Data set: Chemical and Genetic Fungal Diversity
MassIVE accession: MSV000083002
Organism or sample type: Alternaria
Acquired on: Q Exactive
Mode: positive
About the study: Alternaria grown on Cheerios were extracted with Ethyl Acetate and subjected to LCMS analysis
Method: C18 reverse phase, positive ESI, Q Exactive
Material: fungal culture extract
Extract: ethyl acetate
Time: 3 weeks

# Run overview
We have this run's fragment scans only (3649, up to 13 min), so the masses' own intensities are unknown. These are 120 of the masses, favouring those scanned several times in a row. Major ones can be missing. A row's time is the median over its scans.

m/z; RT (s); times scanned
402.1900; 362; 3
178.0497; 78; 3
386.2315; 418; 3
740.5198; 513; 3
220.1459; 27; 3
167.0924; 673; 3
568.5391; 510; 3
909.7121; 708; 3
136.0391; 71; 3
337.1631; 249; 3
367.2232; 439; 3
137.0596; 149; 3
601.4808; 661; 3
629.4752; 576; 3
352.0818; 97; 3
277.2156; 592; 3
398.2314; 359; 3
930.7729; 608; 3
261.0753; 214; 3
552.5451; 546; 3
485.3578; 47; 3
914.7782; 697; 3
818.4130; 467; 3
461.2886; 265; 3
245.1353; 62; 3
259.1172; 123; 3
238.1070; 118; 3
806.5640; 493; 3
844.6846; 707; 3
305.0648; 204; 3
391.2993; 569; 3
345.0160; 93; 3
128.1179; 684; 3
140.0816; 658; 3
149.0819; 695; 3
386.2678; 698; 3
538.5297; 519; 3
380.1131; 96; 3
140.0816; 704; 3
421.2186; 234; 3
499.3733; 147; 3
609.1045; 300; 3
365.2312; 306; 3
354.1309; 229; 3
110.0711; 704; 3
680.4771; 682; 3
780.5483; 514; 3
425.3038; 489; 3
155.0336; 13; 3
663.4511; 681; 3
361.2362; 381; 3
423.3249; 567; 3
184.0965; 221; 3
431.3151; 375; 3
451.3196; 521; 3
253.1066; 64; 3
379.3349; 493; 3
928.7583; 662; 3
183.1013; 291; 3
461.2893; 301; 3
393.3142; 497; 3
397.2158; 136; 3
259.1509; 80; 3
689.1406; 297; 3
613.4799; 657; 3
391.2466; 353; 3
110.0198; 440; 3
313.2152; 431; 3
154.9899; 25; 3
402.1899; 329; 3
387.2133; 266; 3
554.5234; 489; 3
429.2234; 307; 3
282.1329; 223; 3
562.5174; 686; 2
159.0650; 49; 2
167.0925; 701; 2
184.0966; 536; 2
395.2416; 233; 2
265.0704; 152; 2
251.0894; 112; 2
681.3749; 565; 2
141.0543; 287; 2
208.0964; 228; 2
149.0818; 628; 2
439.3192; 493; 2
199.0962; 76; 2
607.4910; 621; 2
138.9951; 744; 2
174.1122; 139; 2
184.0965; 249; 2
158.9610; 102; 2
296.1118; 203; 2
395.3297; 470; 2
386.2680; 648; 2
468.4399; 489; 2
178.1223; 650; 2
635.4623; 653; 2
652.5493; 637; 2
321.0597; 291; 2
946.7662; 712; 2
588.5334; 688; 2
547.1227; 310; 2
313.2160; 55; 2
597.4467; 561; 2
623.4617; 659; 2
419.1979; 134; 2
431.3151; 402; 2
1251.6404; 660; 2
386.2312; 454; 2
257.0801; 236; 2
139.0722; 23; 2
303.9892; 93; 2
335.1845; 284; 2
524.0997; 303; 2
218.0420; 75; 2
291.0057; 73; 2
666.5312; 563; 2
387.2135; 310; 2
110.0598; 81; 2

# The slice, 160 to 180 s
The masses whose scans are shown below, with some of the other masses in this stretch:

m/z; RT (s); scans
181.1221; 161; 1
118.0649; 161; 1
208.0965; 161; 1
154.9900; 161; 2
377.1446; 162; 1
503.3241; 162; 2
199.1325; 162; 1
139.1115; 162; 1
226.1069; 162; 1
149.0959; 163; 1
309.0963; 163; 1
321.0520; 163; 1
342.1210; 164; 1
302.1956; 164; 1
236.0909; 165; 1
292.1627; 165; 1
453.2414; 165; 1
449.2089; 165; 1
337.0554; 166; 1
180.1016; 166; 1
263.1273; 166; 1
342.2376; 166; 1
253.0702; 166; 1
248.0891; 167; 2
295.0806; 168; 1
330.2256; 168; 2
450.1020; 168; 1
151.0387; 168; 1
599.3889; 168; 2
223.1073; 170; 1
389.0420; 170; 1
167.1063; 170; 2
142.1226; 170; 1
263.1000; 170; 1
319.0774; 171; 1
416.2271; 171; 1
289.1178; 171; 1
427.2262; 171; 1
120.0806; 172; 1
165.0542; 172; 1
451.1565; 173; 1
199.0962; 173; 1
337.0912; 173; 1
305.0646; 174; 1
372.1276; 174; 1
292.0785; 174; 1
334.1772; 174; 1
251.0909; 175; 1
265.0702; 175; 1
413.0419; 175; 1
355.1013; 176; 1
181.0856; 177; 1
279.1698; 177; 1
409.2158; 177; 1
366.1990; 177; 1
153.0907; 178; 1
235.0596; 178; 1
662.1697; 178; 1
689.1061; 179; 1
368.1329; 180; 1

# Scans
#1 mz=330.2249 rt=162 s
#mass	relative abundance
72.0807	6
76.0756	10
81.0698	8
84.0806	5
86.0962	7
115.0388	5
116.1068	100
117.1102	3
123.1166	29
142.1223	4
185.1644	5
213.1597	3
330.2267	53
Fragments: 123.1166 C9H15+, 116.1068 C6H14NO+, 81.0698 C6H9+, 76.0756 C3H10NO+. Likely formula C17H31NO5 ([M+H]+, ion C17H32NO5+). Estimated probability 0.96. Likely class: Fatty Acyls.
Ranked candidates for C17H31NO5 [M+H]+: COCCN1C(C)(C)CC(OC(=O)CCCC(=O)O)CC1(C)C (in silico) 0.09 | COCCN1C(C)(C)CC(OC(=O)CCC(=O)OC)CC1(C)C (in silico) 0.06 | none of these 0.85

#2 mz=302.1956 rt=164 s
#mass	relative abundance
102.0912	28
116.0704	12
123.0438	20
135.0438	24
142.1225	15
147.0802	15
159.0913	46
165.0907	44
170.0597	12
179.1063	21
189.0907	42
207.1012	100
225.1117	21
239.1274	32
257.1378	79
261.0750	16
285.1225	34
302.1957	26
Assigned product ions: 257.1378 C13H21O5+, 207.1012 C12H15O3+. Ion formula C15H28NO5+; adduct and structure open. Estimated probability 0.93.

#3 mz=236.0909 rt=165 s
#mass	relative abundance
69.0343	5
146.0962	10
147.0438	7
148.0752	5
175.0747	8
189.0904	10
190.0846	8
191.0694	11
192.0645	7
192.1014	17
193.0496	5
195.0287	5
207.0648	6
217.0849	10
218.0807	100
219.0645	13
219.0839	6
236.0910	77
Ion formula C12H14NO4+; adduct and structure open. Estimated probability 0.98.

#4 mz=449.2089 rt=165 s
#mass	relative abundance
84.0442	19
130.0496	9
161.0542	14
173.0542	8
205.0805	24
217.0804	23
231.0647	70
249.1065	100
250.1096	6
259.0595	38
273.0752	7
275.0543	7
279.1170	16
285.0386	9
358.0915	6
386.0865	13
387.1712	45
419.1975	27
Mass differences fit CH2O to 419.1975. Small ions: 130.0496 C5H8NO3+, 84.0442 C4H6NO+. Commonly read as 84.0442 (glutamate or glutamine fragment), though other structures fit. No confident formula. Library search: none.

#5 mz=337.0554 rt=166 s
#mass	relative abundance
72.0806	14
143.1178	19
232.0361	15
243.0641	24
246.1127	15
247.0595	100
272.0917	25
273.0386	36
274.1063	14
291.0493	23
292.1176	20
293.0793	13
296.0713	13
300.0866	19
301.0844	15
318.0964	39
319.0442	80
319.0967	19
Mass differences fit H2O to 319.0442, CH2O2 to 291.0493, CH2O2 + H2O to 273.0386. Fragments: 319.0442 C15H11O8+, 291.0493 C14H11O7+, 273.0386 C14H9O6+, 247.0595 C13H11O5+. Tentative composition C15H13O9+. Estimated probability 0.84.

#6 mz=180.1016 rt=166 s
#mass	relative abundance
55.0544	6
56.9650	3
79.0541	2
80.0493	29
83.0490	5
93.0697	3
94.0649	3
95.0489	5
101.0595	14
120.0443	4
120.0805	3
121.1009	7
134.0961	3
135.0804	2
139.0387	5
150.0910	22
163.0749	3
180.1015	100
Ion formula C10H14NO2+; adduct and structure open. Estimated probability 0.99.

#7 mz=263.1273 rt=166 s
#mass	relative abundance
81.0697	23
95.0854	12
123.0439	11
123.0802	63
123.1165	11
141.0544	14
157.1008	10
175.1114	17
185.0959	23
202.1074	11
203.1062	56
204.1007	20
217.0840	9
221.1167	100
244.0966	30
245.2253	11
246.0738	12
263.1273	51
Peaks explained: 221.1167 C13H17O3+, 203.1062 C13H15O2+, 123.0802 C8H11O+. Ion formula C15H19O4+; adduct and structure open. Estimated probability 0.99.

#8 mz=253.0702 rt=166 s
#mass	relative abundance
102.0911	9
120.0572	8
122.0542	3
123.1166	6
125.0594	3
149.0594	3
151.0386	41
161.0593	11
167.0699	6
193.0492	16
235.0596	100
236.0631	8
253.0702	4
Assigned ions: 235.0596 C12H11O5+, 193.0492 C10H9O4+, 151.0386 C8H7O3+. Likely formula C12H12O6 ([M+H]+, ion C12H13O6+). Estimated probability 0.99.
Ranked candidates for C12H12O6 [M+H]+: Cc1cc(O)cc2c1C(=O)CC(O)(CC(=O)O)O2 (in silico) 0.10 | 5-(2,4-dihydroxy-6-methylphenyl)-3,5-dioxopentanoic acid, Cc1cc(O)cc(O)c1C(=O)CC(=O)CC(=O)O 0.06 | CC1(O)CC(=O)c2c(CC(=O)O)cc(O)cc2O1 (in silico) 0.06 | none of these 0.78

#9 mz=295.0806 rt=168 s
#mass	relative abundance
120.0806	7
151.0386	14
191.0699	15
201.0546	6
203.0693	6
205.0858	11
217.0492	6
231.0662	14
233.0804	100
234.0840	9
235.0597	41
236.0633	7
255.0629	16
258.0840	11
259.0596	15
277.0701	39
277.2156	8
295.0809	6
Peaks explained: 277.0701 C14H13O6+, 235.0597 C12H11O5+, 233.0804 C13H13O4+. Likely formula C14H14O7 ([M+H]+, ion C14H15O7+). Estimated probability 0.72.

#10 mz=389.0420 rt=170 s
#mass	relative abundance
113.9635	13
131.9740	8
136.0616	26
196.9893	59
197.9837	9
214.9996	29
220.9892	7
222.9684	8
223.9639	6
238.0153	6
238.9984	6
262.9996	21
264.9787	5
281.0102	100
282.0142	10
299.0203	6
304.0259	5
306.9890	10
Likely iron adduct ion: FeC16H17N2O6+. Estimated probability 0.89.

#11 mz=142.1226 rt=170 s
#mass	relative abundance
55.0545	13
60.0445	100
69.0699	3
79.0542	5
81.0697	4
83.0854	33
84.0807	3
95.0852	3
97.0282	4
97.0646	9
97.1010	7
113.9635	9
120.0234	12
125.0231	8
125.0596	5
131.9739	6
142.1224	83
Likely formula C8H15NO ([M+H]+, ion C8H16NO+). Estimated probability 0.92.
Ranked candidates for C8H15NO [M+H]+: N-Cyclohexylacetamide, CC(=O)NC1CCCCC1 0.47 | none of these 0.53

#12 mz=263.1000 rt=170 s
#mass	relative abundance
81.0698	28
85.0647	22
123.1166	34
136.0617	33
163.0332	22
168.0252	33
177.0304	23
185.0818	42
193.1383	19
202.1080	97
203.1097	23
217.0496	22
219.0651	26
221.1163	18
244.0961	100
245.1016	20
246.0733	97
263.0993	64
Mass differences fit NH3 to 246.0733. Small ions: 136.0617 C5H6N5+, 85.0647 C5H9O+, 81.0698 C6H9+. Commonly read as 136.0617 (protonated adenine), though other structures fit. No confident formula. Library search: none.

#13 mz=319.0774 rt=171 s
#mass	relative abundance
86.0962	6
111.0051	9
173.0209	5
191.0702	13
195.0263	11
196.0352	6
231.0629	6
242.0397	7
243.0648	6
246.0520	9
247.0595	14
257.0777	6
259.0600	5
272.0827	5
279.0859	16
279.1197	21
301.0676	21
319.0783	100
Mass differences fit H2O to 301.0676, C6H10O4 to 173.0209. Small ions: 86.0962 C5H12N+. Commonly read as 86.0962 (leucine or isoleucine immonium), though other structures fit. No confident formula. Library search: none.

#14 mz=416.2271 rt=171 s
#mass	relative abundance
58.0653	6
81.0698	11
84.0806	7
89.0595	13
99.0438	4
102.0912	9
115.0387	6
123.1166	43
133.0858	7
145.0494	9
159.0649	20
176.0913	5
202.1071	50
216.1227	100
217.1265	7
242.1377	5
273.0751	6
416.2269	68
Likely formula C20H33NO8 ([M+H]+, ion C20H34NO8+). Estimated probability 0.95.
Ranked candidates for C20H33NO8 [M+H]+: COC(=O)CCC(=O)OCCN1C(C)(C)CC(OC(=O)CCC(=O)O)CC1(C)C (in silico) 0.17 | none of these 0.83

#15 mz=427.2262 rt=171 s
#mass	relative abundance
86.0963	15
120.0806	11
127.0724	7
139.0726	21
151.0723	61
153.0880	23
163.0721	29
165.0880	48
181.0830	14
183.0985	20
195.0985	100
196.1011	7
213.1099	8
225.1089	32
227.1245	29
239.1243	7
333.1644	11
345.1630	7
Small ions: 120.0806 C8H10N+, 86.0963 C5H12N+. Commonly read as 86.0963 (leucine or isoleucine immonium), though other structures fit. No confident formula. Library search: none.

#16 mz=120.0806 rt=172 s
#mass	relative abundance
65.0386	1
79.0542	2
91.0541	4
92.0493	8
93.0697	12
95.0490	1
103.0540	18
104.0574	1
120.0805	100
Ion formula C8H10N+; adduct and structure open. Estimated probability 1.00.

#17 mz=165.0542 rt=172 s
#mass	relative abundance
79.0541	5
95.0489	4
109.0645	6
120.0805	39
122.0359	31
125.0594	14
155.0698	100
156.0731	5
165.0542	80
Small ions: 125.0594 C7H9O2+, 109.0645 C7H9O+. No confident formula. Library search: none.

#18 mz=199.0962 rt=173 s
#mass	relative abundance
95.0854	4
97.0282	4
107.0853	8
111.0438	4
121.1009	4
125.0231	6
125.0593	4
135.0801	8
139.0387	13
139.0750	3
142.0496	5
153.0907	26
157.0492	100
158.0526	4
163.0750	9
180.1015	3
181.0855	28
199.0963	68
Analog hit: Frequentin | CCCC=CC=CC1CC(O)C(O)C(=O)C1C=O | [M+H]+ | delta -54.0470 | -C4H6. 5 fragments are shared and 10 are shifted. Likely C10H14O4, observed as [M+H]+. Treat the relationship as a lead only.

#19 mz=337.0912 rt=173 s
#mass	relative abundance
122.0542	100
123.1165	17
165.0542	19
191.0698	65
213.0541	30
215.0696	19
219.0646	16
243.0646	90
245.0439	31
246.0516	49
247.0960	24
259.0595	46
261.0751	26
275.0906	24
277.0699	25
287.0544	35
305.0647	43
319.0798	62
Mass differences fit H2O to 319.0798, CH4O to 305.0647, C2H4O2 to 277.0699. Likely formula C16H16O8 ([M+H]+, ion C16H17O8+). Estimated probability 0.88.

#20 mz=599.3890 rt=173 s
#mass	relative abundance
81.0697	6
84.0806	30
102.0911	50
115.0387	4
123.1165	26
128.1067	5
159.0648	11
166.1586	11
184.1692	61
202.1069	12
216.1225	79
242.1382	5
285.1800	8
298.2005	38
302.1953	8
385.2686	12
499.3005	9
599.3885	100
Tentative composition C31H55N2O9+. Estimated probability 0.67.

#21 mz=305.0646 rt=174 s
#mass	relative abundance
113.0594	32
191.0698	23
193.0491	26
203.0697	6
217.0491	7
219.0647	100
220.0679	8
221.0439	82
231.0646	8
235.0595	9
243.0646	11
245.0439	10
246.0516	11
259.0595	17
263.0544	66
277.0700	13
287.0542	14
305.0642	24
Ion formula C15H13O7+; adduct and structure open. Estimated probability 1.00.

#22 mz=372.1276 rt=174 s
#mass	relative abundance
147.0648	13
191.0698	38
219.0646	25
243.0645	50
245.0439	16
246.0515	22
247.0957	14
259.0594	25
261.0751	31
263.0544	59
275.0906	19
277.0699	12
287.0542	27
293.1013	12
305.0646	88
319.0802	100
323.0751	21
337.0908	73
Fragment formulas: 337.0908 C16H17O8+, 319.0802 C16H15O7+, 305.0646 C15H13O7+, 263.0544 C13H11O6+, 243.0645 C14H11O4+, 191.0698 C11H11O3+. Likely formula C16H18O9 ([M+NH4]+, ion C16H22NO9+). Estimated probability 1.00.

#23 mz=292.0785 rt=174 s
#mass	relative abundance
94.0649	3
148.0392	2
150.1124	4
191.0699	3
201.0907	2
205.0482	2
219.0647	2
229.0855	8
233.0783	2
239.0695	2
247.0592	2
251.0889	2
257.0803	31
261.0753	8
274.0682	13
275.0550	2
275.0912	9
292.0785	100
Mass differences fit H2O to 274.0682. Tentative composition C12H15NNaO6+. Another ion of the same compound would help confirm this.

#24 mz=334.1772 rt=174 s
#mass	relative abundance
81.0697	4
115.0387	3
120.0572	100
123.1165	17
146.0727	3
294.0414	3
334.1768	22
Likely formula C16H28ClNO4 ([M+H]+, ion C16H29ClNO4+). Estimated probability 0.77.
Ranked candidates for C16H28ClNO4 [M+H]+: CC1(C)CC(OC(=O)CCCC(=O)O)CC(C)(C)N1CCCl (in silico) 0.14 | none of these 0.86

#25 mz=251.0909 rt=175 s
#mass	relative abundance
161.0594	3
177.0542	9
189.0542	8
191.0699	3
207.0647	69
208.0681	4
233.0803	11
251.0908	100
Likely formula C13H14O5 ([M+H]+, ion C13H15O5+). Estimated probability 0.99.

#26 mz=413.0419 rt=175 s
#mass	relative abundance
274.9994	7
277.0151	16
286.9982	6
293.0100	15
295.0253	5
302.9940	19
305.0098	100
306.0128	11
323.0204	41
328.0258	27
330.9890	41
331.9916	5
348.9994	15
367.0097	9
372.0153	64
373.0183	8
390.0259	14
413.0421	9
Likely iron adduct ion: FeC18H17N2O6+. Estimated probability 0.66.

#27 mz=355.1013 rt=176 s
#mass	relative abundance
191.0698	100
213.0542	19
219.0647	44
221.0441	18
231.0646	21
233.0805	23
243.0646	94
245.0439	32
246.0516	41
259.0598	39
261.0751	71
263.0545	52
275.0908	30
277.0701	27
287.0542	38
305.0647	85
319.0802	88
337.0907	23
Appears at about the same time as scan 22, and together they fit one molecule, C16H18O9, as [M+NH4]+ there and [M+H]+ here. The ion is then C16H19O9+.

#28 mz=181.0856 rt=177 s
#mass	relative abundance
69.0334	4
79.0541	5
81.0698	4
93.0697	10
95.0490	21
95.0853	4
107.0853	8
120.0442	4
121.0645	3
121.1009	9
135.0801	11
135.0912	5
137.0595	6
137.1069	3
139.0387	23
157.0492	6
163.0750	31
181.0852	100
Appears at about the same time as scan 18, and the two masses fit one molecule, C10H14O4, as [M+H]+ there and [M+H-H2O]+ here. The ion is then C10H13O3+.

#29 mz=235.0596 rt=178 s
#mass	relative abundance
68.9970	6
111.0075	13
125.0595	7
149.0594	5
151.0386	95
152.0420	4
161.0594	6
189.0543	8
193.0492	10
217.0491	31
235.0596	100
Mass differences fit H2O to 217.0491, C2H2O to 193.0492. Likely formula C12H10O5 ([M+H]+, ion C12H11O5+). Estimated probability 0.86.
Ranked candidates for C12H10O5 [M+H]+: 6-(2,4-dihydroxy-6-methylphenyl)-4-hydroxypyran-2-one, Cc1cc(O)cc(O)c1-c1cc(O)cc(=O)o1 0.37 | 3-acetyl-4,7-dihydroxy-5-methylchromen-2-one, CC(=O)c1c(O)c2c(C)cc(O)cc2oc1=O 0.12 | 6-[(3,5-dihydroxyphenyl)methyl]-4-hydroxypyran-2-one, O=c1cc(O)cc(Cc2cc(O)cc(O)c2)o1 0.03 | none of these 0.48

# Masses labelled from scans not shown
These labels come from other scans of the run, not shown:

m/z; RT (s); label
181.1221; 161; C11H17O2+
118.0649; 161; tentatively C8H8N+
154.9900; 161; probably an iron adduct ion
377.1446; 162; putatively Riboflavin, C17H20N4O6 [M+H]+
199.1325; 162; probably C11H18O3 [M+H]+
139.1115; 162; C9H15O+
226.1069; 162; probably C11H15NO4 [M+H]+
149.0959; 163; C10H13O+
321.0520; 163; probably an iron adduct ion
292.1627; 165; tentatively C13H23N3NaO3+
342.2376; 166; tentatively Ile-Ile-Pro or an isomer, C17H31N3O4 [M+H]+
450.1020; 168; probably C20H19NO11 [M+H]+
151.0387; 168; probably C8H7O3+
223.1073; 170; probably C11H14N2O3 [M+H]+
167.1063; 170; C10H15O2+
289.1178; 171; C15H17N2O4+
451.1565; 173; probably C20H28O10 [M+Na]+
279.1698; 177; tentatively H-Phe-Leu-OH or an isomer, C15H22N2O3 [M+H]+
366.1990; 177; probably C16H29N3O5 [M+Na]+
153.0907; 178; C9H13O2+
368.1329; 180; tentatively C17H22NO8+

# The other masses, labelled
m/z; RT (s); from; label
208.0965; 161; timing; probably [M+H-H2O]+ of the molecule that gives 226.1069 (C11H15NO4)
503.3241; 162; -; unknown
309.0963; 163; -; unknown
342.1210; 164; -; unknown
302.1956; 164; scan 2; C15H28NO5+
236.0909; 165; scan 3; C12H14NO4+
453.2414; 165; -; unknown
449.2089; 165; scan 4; unknown
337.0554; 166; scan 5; tentatively C15H13O9+
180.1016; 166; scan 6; C10H14NO2+
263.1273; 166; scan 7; C15H19O4+
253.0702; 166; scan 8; probably C12H12O6 [M+H]+
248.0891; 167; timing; probably [M+Na]+ of the molecule that gives 226.1069 (C11H15NO4)
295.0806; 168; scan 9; probably C14H14O7 [M+H]+
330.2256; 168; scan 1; probably C17H31NO5 [M+H]+
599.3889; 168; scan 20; tentatively C31H55N2O9+
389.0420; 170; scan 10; probably an iron adduct ion
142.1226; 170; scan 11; probably C8H15NO [M+H]+
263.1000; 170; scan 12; unknown
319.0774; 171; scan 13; unknown
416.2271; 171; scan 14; probably C20H33NO8 [M+H]+
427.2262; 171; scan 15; unknown
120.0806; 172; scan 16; C8H10N+
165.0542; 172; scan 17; unknown
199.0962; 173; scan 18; probably C10H14O4 [M+H]+
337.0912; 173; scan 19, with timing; probably [M+H-H2O]+ of the molecule that gives 372.1276 (C16H18O9)
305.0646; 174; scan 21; C15H13O7+
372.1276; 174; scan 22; probably C16H18O9 [M+NH4]+
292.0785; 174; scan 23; tentatively C12H15NNaO6+
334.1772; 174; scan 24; probably C16H28ClNO4 [M+H]+
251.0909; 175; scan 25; probably C13H14O5 [M+H]+
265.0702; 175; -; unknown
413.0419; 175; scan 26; probably an iron adduct ion
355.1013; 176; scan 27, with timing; probably [M+H]+ of the molecule that gives 372.1276 (C16H18O9)
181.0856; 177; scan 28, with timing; probably [M+H-H2O]+ of the molecule that gives 199.0962 (C10H14O4)
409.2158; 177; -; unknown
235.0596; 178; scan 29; probably C12H10O5 [M+H]+
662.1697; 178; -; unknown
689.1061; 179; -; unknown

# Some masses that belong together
- At 162 s, 3 masses probably come from one molecule, C11H15NO4: 226.1069 [M+H]+, 248.0891 [M+Na]+ and 208.0965 [M+H-H2O]+.
- At 173 s, 2 masses probably come from one molecule, C10H14O4: 199.0962 [M+H]+ and 181.0856 [M+H-H2O]+.
- At 174 s, 3 masses probably come from one molecule, C16H18O9: 372.1276 [M+NH4]+, 355.1013 [M+H]+ and 337.0912 [M+H-H2O]+.